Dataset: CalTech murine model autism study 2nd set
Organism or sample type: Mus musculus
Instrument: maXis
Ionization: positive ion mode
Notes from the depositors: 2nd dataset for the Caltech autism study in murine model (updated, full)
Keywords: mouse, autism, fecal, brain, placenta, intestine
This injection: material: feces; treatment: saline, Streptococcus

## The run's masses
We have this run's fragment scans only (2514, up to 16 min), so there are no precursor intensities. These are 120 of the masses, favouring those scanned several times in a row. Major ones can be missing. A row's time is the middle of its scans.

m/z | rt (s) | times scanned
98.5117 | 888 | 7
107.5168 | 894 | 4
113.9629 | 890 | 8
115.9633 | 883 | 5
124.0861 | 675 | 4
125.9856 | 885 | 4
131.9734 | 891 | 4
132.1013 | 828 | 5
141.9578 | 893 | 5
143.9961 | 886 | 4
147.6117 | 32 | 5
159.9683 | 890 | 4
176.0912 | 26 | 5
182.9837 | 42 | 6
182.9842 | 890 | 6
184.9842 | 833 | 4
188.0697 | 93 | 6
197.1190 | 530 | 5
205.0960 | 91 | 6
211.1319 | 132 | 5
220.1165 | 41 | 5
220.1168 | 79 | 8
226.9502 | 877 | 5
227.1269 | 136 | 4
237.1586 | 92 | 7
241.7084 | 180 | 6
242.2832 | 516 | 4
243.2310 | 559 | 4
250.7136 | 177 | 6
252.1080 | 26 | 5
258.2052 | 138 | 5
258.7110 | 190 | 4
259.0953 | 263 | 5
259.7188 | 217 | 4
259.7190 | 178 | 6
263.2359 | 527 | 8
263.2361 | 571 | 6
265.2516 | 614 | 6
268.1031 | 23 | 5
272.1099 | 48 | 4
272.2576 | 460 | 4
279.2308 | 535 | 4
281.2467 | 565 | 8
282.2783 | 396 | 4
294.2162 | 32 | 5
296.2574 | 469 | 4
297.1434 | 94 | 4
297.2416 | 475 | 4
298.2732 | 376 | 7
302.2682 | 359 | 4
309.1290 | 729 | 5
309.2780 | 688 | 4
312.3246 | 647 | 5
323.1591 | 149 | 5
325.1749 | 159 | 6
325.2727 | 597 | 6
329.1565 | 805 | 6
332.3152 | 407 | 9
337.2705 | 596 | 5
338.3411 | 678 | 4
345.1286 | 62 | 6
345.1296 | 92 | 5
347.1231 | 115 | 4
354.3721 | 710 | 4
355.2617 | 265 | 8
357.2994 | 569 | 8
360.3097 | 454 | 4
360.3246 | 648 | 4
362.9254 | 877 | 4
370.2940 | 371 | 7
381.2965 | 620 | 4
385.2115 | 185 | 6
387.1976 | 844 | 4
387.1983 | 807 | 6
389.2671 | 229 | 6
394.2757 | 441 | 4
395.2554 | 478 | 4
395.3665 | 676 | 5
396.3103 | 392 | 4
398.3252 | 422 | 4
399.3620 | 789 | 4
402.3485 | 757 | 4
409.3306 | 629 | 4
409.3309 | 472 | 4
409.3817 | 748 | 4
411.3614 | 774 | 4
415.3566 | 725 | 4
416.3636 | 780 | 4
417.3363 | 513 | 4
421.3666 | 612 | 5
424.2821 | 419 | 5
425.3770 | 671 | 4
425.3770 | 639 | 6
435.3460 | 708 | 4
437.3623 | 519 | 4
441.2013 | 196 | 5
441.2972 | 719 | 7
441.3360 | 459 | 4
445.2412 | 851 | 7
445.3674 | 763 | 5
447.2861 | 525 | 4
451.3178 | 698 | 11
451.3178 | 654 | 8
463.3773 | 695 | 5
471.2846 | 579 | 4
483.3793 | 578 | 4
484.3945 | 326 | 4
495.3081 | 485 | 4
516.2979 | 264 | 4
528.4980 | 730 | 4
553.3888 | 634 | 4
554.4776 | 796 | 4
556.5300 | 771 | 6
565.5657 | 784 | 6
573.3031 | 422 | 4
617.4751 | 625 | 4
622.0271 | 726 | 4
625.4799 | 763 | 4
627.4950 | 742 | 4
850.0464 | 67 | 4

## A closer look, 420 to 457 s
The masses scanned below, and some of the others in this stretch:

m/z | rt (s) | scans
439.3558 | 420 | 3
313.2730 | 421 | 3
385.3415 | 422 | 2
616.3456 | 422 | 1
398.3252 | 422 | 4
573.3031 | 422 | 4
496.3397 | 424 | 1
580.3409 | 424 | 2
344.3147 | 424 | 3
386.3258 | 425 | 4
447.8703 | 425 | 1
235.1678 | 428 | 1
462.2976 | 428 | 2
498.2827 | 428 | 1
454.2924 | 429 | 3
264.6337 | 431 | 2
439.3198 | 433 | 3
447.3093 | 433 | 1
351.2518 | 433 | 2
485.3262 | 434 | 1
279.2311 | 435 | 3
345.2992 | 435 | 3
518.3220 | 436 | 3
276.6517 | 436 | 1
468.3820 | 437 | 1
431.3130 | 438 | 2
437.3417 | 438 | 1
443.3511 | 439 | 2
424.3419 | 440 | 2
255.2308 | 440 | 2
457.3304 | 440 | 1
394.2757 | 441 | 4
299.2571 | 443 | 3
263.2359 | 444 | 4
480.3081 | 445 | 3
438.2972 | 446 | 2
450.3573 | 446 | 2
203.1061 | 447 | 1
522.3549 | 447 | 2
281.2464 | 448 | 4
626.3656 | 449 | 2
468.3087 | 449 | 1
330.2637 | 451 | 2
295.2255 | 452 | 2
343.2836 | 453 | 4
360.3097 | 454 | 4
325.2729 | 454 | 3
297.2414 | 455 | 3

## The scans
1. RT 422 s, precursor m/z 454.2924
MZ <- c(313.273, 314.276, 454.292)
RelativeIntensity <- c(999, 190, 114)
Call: Fragments are those of a lysophosphatidylethanolamine. Mass fits LPE 16:0, C21H44NO7P, as [M+H]+.
Peaks:
- 313.273: C19H37O3+
- 454.292: C21H45NO7P+ (precursor)

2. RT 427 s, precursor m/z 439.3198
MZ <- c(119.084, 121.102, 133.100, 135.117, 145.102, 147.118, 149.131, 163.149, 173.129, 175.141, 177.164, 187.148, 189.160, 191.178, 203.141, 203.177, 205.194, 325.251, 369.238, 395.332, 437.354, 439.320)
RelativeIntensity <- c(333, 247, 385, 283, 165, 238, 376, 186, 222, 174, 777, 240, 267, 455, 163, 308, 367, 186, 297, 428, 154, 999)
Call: Composition C29H43O3+; not identified further.

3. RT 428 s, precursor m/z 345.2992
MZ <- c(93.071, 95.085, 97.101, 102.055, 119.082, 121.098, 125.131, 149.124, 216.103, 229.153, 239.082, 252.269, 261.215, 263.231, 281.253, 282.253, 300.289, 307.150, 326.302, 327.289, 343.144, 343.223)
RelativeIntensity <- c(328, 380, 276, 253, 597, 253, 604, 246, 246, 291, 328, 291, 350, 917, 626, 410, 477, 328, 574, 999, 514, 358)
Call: Composition C20H41O4+; not identified further. Much of the strong signal is not assigned to this ion.

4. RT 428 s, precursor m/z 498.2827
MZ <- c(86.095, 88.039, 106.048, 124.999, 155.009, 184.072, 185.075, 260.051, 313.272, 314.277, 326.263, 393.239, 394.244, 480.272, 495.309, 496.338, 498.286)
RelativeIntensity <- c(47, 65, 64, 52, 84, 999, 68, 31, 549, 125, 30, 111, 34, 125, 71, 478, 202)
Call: Lipid LPS 16:0 (C22H44NO9P, [M+H]+); chains and positions are not fixed. (p = 0.91).
Peaks:
- 86.095: C5H12N+
- 88.039: C3H6NO2+
- 106.048: C3H8NO3+
- 124.999: C2H6O4P+
- 155.009: C3H8O5P+
- 184.072: C5H15NO4P+
- 313.272: C19H37O3+
- 393.239: C19H38O6P+
- 480.272: C22H43NO8P+ loss of H2O

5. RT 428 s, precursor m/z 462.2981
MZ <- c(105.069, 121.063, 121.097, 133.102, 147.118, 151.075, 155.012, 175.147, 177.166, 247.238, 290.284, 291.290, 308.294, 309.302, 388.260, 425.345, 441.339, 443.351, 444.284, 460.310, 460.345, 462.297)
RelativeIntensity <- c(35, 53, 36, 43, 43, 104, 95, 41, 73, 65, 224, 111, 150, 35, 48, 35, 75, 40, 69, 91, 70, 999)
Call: Best ion formula, uncertain: C23H45NO6P+. This scan alone may not settle the call. (p = 0.89).
Peaks:
- 105.069: C8H9+
- 121.063: C8H9O+
- 151.075: C9H11O2+
- 175.147: C13H19+
- 290.284: C20H36N+
- 308.294: C20H38NO+
- 388.260: C20H39NO4P+ loss of C3H6O2
- 444.284: C23H43NO5P+ loss of H2O
- 462.297: C23H45NO6P+ (precursor)

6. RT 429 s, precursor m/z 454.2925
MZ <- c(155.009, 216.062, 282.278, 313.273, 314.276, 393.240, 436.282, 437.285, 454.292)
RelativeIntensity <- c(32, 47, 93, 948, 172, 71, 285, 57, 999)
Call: Level 3: LPE 16:0 | C21H44NO7P | [M+H]+.
Peaks:
- 216.062: C5H15NO6P+
- 282.278: C18H36NO+
- 313.273: C19H37O3+
- 393.240: C19H38O6P+ loss of C2H7NO
- 436.282: C21H43NO6P+ loss of H2O
- 454.292: C21H45NO7P+ (precursor)

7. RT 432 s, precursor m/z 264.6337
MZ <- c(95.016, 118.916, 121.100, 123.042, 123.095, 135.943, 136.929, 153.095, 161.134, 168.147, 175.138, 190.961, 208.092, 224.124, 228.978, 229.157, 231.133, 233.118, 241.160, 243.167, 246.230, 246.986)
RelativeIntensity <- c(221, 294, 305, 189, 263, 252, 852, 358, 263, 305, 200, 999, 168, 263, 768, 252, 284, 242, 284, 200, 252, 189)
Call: Reads as inorganic or metal-containing ion. This scan alone may not settle the call. (p = 0.78)

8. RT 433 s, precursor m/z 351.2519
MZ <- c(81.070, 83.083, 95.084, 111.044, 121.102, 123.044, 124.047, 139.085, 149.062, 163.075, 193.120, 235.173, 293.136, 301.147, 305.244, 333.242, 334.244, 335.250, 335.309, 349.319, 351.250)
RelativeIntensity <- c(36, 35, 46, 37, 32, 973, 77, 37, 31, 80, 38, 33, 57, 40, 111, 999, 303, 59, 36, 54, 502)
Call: Likely formula C21H34O4 ([M+H]+, ion C21H35O4+). This scan alone may not settle the call. (p = 0.76).
Peaks:
- 95.084: C7H11+
- 123.044: C7H7O2+
- 163.075: C10H11O2+
- 333.242: C21H33O3+ loss of H2O
- 351.250: C21H35O4+ (precursor)

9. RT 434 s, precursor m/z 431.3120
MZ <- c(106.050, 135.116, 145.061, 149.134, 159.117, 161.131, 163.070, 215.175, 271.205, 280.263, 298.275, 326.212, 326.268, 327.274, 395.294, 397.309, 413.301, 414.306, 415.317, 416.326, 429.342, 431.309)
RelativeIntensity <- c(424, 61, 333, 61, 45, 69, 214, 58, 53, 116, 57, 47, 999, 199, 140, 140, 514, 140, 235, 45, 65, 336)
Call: Likely formula C22H42N2O6 ([M+H]+, ion C22H43N2O6+). (p = 0.96). Class: Carboxylic acids and derivatives.
Peaks:
- 135.116: C10H15+
- 145.061: C5H9N2O3+
- 161.131: C12H17+
- 163.070: C5H11N2O4+
- 215.175: C11H23N2O2+
- 271.205: C19H27O+
- 280.263: C18H34NO+
- 326.268: C19H36NO3+
- 413.301: C22H41N2O5+ loss of H2O
- 431.309: C22H43N2O6+ (precursor)
Possible structures for C22H42N2O6 [M+H]+ (probability):
- 46% N-3-hydroxy-13-methyl-hexadecanoyl glycyl-serine, CC(C)CCCCCCCCCCCC(O)CC(=O)NCC(=O)NC(CO)C(=O)O
- 4% CCCCCCCCCCCCCCC(O)CC(=O)NCC(=O)NC(CO)C(=O)O (in silico)
- 50% something else

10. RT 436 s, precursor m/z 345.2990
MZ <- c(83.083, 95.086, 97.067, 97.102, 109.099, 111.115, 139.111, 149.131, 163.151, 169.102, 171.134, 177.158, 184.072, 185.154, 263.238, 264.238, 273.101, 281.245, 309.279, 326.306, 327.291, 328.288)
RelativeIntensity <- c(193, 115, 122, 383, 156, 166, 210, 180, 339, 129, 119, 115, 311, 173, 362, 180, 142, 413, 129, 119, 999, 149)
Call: Fragments with one fitting formula: 139.111 C9H15O+, 95.086 C7H11+. No confident formula. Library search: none.

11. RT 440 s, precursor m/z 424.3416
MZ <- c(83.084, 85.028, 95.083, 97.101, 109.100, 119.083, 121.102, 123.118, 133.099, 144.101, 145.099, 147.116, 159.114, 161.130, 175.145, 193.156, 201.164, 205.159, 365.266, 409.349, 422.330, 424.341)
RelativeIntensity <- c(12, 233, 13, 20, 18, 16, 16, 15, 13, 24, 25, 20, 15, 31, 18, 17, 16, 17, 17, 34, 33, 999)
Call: acylcarnitine; CAR 18:2; C25H45NO4; [M+H]+.
Peaks:
- 83.084: C6H11+
- 85.028: C4H5O2+
- 97.101: C7H13+
- 109.100: C8H13+
- 144.101: C7H14NO2+
- 147.116: C11H15+
- 365.266: C22H37O4+ loss of C3H9N
- 424.341: C25H46NO4+ (precursor)

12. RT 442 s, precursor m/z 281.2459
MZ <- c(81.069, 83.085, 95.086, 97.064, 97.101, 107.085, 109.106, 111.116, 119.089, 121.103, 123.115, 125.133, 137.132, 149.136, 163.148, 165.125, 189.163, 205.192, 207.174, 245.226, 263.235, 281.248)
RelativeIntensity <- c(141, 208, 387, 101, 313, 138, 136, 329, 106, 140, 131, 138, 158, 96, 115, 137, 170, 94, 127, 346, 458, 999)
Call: Composition C18H33O2+; not identified further. (p = 1.00).
Peaks:
- 81.069: C6H9+
- 83.085: C6H11+
- 95.086: C7H11+
- 97.064: C6H9O+
- 97.101: C7H13+
- 107.085: C8H11+
- 111.116: C8H15+
- 137.132: C10H17+
- 163.148: C12H19+
- 245.226: C18H29+ loss of 2 H2O
- 263.235: C18H31O+ loss of H2O
- 281.248: C18H33O2+ (precursor)

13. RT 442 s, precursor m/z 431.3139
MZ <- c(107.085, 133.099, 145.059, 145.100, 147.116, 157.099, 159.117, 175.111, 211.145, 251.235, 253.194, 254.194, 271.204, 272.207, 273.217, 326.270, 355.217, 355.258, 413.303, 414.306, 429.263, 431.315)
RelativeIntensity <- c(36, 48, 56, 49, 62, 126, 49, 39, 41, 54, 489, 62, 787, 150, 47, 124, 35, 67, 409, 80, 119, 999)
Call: Likely formula C27H42O4 ([M+H]+, ion C27H43O4+). (p = 0.96). Class: Steroids and steroid derivatives.
Peaks:
- 107.085: C8H11+
- 145.100: C11H13+
- 147.116: C11H15+
- 159.117: C12H15+
- 175.111: C12H15O+
- 251.235: C17H31O+
- 253.194: C19H25+
- 271.204: C19H27O+
- 413.303: C27H41O3+ loss of H2O
- 431.315: C27H43O4+ (precursor)

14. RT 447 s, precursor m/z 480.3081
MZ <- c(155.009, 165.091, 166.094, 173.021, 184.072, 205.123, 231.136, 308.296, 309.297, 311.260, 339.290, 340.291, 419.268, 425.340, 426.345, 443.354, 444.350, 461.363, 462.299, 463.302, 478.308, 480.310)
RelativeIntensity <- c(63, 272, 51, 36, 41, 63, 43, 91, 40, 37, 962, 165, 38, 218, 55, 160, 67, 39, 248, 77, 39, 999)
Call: Fragments are those of a lysophosphatidylethanolamine. Mass fits LPE 18:1, C23H46NO7P, as [M+H]+.
Peaks:
- 155.009: C3H8O5P+
- 165.091: C10H13O2+
- 231.136: C15H19O2+

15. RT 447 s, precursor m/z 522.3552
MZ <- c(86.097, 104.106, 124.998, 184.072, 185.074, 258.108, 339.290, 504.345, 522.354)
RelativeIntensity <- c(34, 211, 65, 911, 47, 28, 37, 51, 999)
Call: Level 3: LPC 18:1 | C26H52NO7P | [M+H]+. Double-bond position and branching are not determined.
Peaks:
- 104.106: C5H14NO+
- 124.998: C2H6O4P+
- 184.072: C5H15NO4P+
- 504.345: C26H51NO6P+ loss of H2O
- 522.354: C26H53NO7P+ (precursor)

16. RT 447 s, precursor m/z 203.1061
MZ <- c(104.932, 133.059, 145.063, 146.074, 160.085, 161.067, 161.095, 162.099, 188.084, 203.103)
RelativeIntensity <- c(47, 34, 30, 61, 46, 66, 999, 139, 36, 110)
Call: Likely formula C13H16O3 ([M+H-H2O]+, ion C13H15O2+). This scan alone may not settle the call. (p = 0.82).
Peaks:
- 161.095: C11H13O+ loss of C2H2O
Possible structures for C13H14O2 [M+H]+ (probability):
- 17% CC(=O)c1ccc2c(c1)C=CC(C)(C)O2
- 4% octadecanoyl-[ACP], C=C(C)C1Cc2cc(C(C)=O)ccc2O1
- 79% something else

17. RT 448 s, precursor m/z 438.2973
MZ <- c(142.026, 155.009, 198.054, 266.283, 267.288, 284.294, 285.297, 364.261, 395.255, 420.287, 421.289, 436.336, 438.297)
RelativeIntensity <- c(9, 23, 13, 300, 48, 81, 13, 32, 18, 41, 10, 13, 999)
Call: Tentative: LPE O-16:1 (C21H44NO6P, [M+H]+). Compound class: ether lysophosphatidylethanolamine.
Peaks:
- 142.026: C2H9NO4P+
- 266.283: C18H36N+
- 284.294: C18H38NO+
- 364.261: C18H39NO4P+ loss of C3H6O2
- 420.287: C21H43NO5P+ loss of H2O
- 438.297: C21H45NO6P+ (precursor)

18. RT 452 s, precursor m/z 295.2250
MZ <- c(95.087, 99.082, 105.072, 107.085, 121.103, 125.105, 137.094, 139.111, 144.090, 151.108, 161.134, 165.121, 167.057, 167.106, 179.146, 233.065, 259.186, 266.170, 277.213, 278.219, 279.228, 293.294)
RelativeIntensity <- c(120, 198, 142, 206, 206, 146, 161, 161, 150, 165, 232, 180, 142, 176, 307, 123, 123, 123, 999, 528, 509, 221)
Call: Best ion formula, uncertain: C18H31O3+. Much of the strong signal is not assigned to this ion.

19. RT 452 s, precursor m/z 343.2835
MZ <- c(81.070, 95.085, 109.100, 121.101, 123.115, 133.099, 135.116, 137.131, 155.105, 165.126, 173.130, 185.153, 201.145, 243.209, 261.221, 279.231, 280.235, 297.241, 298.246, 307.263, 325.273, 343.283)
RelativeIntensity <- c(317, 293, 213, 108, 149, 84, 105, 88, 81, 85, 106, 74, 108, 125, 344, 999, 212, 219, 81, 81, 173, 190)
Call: Composition C20H39O4+; not identified further. (p = 1.00). Class: Fatty Acyls.
Peaks:
- 81.070: C6H9+
- 95.085: C7H11+
- 109.100: C8H13+
- 121.101: C9H13+
- 123.115: C9H15+
- 135.116: C10H15+
- 137.131: C10H17+
- 155.105: C9H15O2+
- 165.126: C11H17O+
- 185.153: C11H21O2+
- 243.209: C18H27+
- 261.221: C18H29O+
- 279.231: C18H31O2+
- 297.241: C18H33O3+ loss of C2H6O
- 325.273: C20H37O3+ loss of H2O
- 343.283: C20H39O4+ (precursor)

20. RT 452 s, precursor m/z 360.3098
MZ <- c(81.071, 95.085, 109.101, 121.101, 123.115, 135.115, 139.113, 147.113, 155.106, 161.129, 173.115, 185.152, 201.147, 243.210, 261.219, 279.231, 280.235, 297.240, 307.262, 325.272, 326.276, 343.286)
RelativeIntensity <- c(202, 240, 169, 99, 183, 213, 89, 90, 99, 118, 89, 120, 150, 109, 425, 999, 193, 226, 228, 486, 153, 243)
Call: Likely formula C20H38O4 ([M+NH4]+, ion C20H42NO4+). (p = 0.92). Class: Fatty Acyls.
Peaks:
- 95.085: C7H11+
- 109.101: C8H13+
- 121.101: C9H13+
- 135.115: C10H15+
- 155.106: C9H15O2+
- 201.147: C11H21O3+
- 243.210: C18H27+
- 279.231: C18H31O2+
- 297.240: C18H33O3+
- 307.262: C20H35O2+ loss of 2 H2O + NH3
- 325.272: C20H37O3+ loss of H2O + NH3

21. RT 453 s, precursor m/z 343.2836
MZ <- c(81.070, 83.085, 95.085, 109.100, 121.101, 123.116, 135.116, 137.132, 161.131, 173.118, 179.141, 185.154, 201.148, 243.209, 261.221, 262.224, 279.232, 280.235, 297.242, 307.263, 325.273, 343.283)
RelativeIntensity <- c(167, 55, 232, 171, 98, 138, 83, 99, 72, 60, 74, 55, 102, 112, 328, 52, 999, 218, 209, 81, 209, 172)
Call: Elutes with scan 20, and the two masses fit one molecule, C20H38O4, as [M+NH4]+ there and [M+H]+ here. That would make the ion C20H39O4+.
Peaks:
- 81.070: C6H9+
- 83.085: C6H11+
- 95.085: C7H11+
- 109.100: C8H13+
- 121.101: C9H13+
- 123.116: C9H15+
- 135.116: C10H15+
- 137.132: C10H17+
- 161.131: C12H17+
- 179.141: C12H19O+
- 201.148: C11H21O3+
- 243.209: C18H27+
- 261.221: C18H29O+
- 279.232: C18H31O2+
- 297.242: C18H33O3+ loss of C2H6O
- 307.263: C20H35O2+ loss of 2 H2O
- 325.273: C20H37O3+ loss of H2O
- 343.283: C20H39O4+ (precursor)

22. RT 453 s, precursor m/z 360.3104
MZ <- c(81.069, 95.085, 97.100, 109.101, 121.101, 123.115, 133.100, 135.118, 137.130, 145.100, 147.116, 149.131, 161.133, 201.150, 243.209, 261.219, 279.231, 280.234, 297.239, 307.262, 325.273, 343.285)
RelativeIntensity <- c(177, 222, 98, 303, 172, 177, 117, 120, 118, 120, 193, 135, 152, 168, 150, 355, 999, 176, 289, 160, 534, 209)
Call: Likely formula C20H38O4 ([M+NH4]+, ion C20H42NO4+). (p = 0.92). Class: Fatty Acyls.
Peaks:
- 81.069: C6H9+
- 95.085: C7H11+
- 97.100: C7H13+
- 109.101: C8H13+
- 121.101: C9H13+
- 123.115: C9H15+
- 133.100: C10H13+
- 145.100: C11H13+
- 147.116: C11H15+
- 243.209: C18H27+
- 261.219: C18H29O+
- 279.231: C18H31O2+
- 307.262: C20H35O2+ loss of 2 H2O + NH3
- 325.273: C20H37O3+ loss of H2O + NH3

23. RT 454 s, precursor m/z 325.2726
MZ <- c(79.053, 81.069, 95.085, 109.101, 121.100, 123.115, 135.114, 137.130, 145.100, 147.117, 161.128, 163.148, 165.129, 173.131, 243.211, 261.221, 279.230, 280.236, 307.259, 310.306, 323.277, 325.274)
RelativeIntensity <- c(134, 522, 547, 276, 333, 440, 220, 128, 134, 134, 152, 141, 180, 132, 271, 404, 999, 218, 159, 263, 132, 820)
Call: Elutes with scan 20, and the two masses fit one molecule, C20H38O4, as [M+NH4]+ there and [M+H-H2O]+ here. So this ion is probably C20H37O3+.
Peaks:
- 79.053: C6H7+
- 81.069: C6H9+
- 95.085: C7H11+
- 109.101: C8H13+
- 121.100: C9H13+
- 123.115: C9H15+
- 145.100: C11H13+
- 163.148: C12H19+
- 173.131: C13H17+
- 261.221: C18H29O+
- 279.230: C18H31O2+ loss of C2H6O
- 325.274: C20H37O3+ (precursor)

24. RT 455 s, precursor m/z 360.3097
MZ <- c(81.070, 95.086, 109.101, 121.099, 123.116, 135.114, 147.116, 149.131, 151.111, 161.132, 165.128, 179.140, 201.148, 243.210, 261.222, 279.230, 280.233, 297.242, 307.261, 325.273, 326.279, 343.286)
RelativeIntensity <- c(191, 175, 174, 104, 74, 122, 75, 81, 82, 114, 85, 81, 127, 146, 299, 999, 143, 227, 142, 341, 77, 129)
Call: Likely formula C20H38O4 ([M+NH4]+, ion C20H42NO4+). (p = 0.92). Class: Fatty Acyls.
Peaks:
- 81.070: C6H9+
- 95.086: C7H11+
- 109.101: C8H13+
- 123.116: C9H15+
- 147.116: C11H15+
- 149.131: C11H17+
- 151.111: C10H15O+
- 161.132: C12H17+
- 201.148: C11H21O3+
- 243.210: C18H27+
- 279.230: C18H31O2+
- 297.242: C18H33O3+
- 307.261: C20H35O2+ loss of 2 H2O + NH3
- 325.273: C20H37O3+ loss of H2O + NH3

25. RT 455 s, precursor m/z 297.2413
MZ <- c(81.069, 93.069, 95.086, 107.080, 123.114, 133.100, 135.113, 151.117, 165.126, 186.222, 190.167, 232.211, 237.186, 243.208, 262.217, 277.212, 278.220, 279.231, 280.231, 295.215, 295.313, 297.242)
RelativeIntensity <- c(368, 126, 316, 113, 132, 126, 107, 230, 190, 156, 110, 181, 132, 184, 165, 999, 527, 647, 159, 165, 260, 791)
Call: Best ion formula, uncertain: C18H33O3+. Much of the strong signal is not assigned to this ion.

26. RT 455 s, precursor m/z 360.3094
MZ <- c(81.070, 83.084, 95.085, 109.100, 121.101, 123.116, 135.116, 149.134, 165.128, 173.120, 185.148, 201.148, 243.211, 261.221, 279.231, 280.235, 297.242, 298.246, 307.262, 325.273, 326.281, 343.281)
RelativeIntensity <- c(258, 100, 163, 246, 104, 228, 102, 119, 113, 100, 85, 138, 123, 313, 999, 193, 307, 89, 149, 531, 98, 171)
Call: Likely formula C20H38O4 ([M+NH4]+, ion C20H42NO4+). (p = 0.92). Class: Fatty Acyls.
Peaks:
- 81.070: C6H9+
- 95.085: C7H11+
- 109.100: C8H13+
- 121.101: C9H13+
- 123.116: C9H15+
- 135.116: C10H15+
- 201.148: C11H21O3+
- 279.231: C18H31O2+
- 297.242: C18H33O3+
- 307.262: C20H35O2+ loss of 2 H2O + NH3
- 325.273: C20H37O3+ loss of H2O + NH3
- 343.281: C20H39O4+ loss of NH3

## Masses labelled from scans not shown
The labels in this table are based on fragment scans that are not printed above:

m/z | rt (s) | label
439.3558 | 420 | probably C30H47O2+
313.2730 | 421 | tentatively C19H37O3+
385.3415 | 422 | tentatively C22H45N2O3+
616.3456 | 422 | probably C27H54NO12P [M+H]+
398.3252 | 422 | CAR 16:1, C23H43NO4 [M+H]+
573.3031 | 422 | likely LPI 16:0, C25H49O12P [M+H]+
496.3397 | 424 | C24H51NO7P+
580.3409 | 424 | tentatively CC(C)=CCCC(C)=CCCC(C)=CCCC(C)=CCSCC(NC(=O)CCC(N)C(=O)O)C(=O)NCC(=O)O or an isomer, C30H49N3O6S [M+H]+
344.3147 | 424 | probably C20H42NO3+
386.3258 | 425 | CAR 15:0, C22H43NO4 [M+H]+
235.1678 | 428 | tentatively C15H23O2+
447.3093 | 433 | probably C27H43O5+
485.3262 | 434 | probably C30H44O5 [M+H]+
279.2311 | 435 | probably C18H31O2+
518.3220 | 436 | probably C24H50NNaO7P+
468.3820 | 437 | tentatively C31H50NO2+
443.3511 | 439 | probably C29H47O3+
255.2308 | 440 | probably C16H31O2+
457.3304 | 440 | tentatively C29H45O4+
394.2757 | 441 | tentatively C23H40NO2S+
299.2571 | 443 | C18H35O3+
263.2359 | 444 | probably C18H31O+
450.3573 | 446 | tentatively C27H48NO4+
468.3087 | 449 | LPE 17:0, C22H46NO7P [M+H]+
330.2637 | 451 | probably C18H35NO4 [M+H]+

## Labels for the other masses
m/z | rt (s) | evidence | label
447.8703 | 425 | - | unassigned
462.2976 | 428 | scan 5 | tentatively C23H45NO6P+
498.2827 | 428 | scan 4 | LPS 16:0, C22H44NO9P [M+H]+
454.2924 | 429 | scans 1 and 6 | LPE 16:0, C21H44NO7P [M+H]+
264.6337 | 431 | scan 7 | probably an inorganic or metal-containing ion
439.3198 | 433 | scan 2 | probably C29H43O3+
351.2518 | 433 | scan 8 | probably C21H34O4 [M+H]+
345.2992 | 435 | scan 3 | probably C20H41O4+ (the spectrum may be mixed)
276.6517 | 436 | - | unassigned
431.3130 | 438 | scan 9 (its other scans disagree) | probably C22H42N2O6 [M+H]+
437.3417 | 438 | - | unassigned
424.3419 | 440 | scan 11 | CAR 18:2, C25H45NO4 [M+H]+
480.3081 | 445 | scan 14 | LPE 18:1, C23H46NO7P [M+H]+
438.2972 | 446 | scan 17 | tentatively LPE O-16:1 or an isomer, C21H44NO6P [M+H]+
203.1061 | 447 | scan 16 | probably C13H16O3 [M+H-H2O]+
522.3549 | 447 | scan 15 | LPC 18:1, C26H52NO7P [M+H]+
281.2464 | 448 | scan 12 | C18H33O2+
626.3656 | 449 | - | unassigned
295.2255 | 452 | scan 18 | tentatively C18H31O3+ (the spectrum may be mixed)
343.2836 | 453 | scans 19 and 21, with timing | probably [M+H]+ of the molecule that gives 360.3097 (C20H38O4)
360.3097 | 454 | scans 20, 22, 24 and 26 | probably C20H38O4 [M+NH4]+
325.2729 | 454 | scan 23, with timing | probably [M+H-H2O]+ of the molecule that gives 360.3097 (C20H38O4)
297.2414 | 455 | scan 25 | tentatively C18H33O3+ (the spectrum may be mixed)

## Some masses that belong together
- At 454 s, 3 masses probably come from one molecule, C20H38O4: 360.3097 [M+NH4]+, 343.2836 [M+H]+ and 325.2729 [M+H-H2O]+.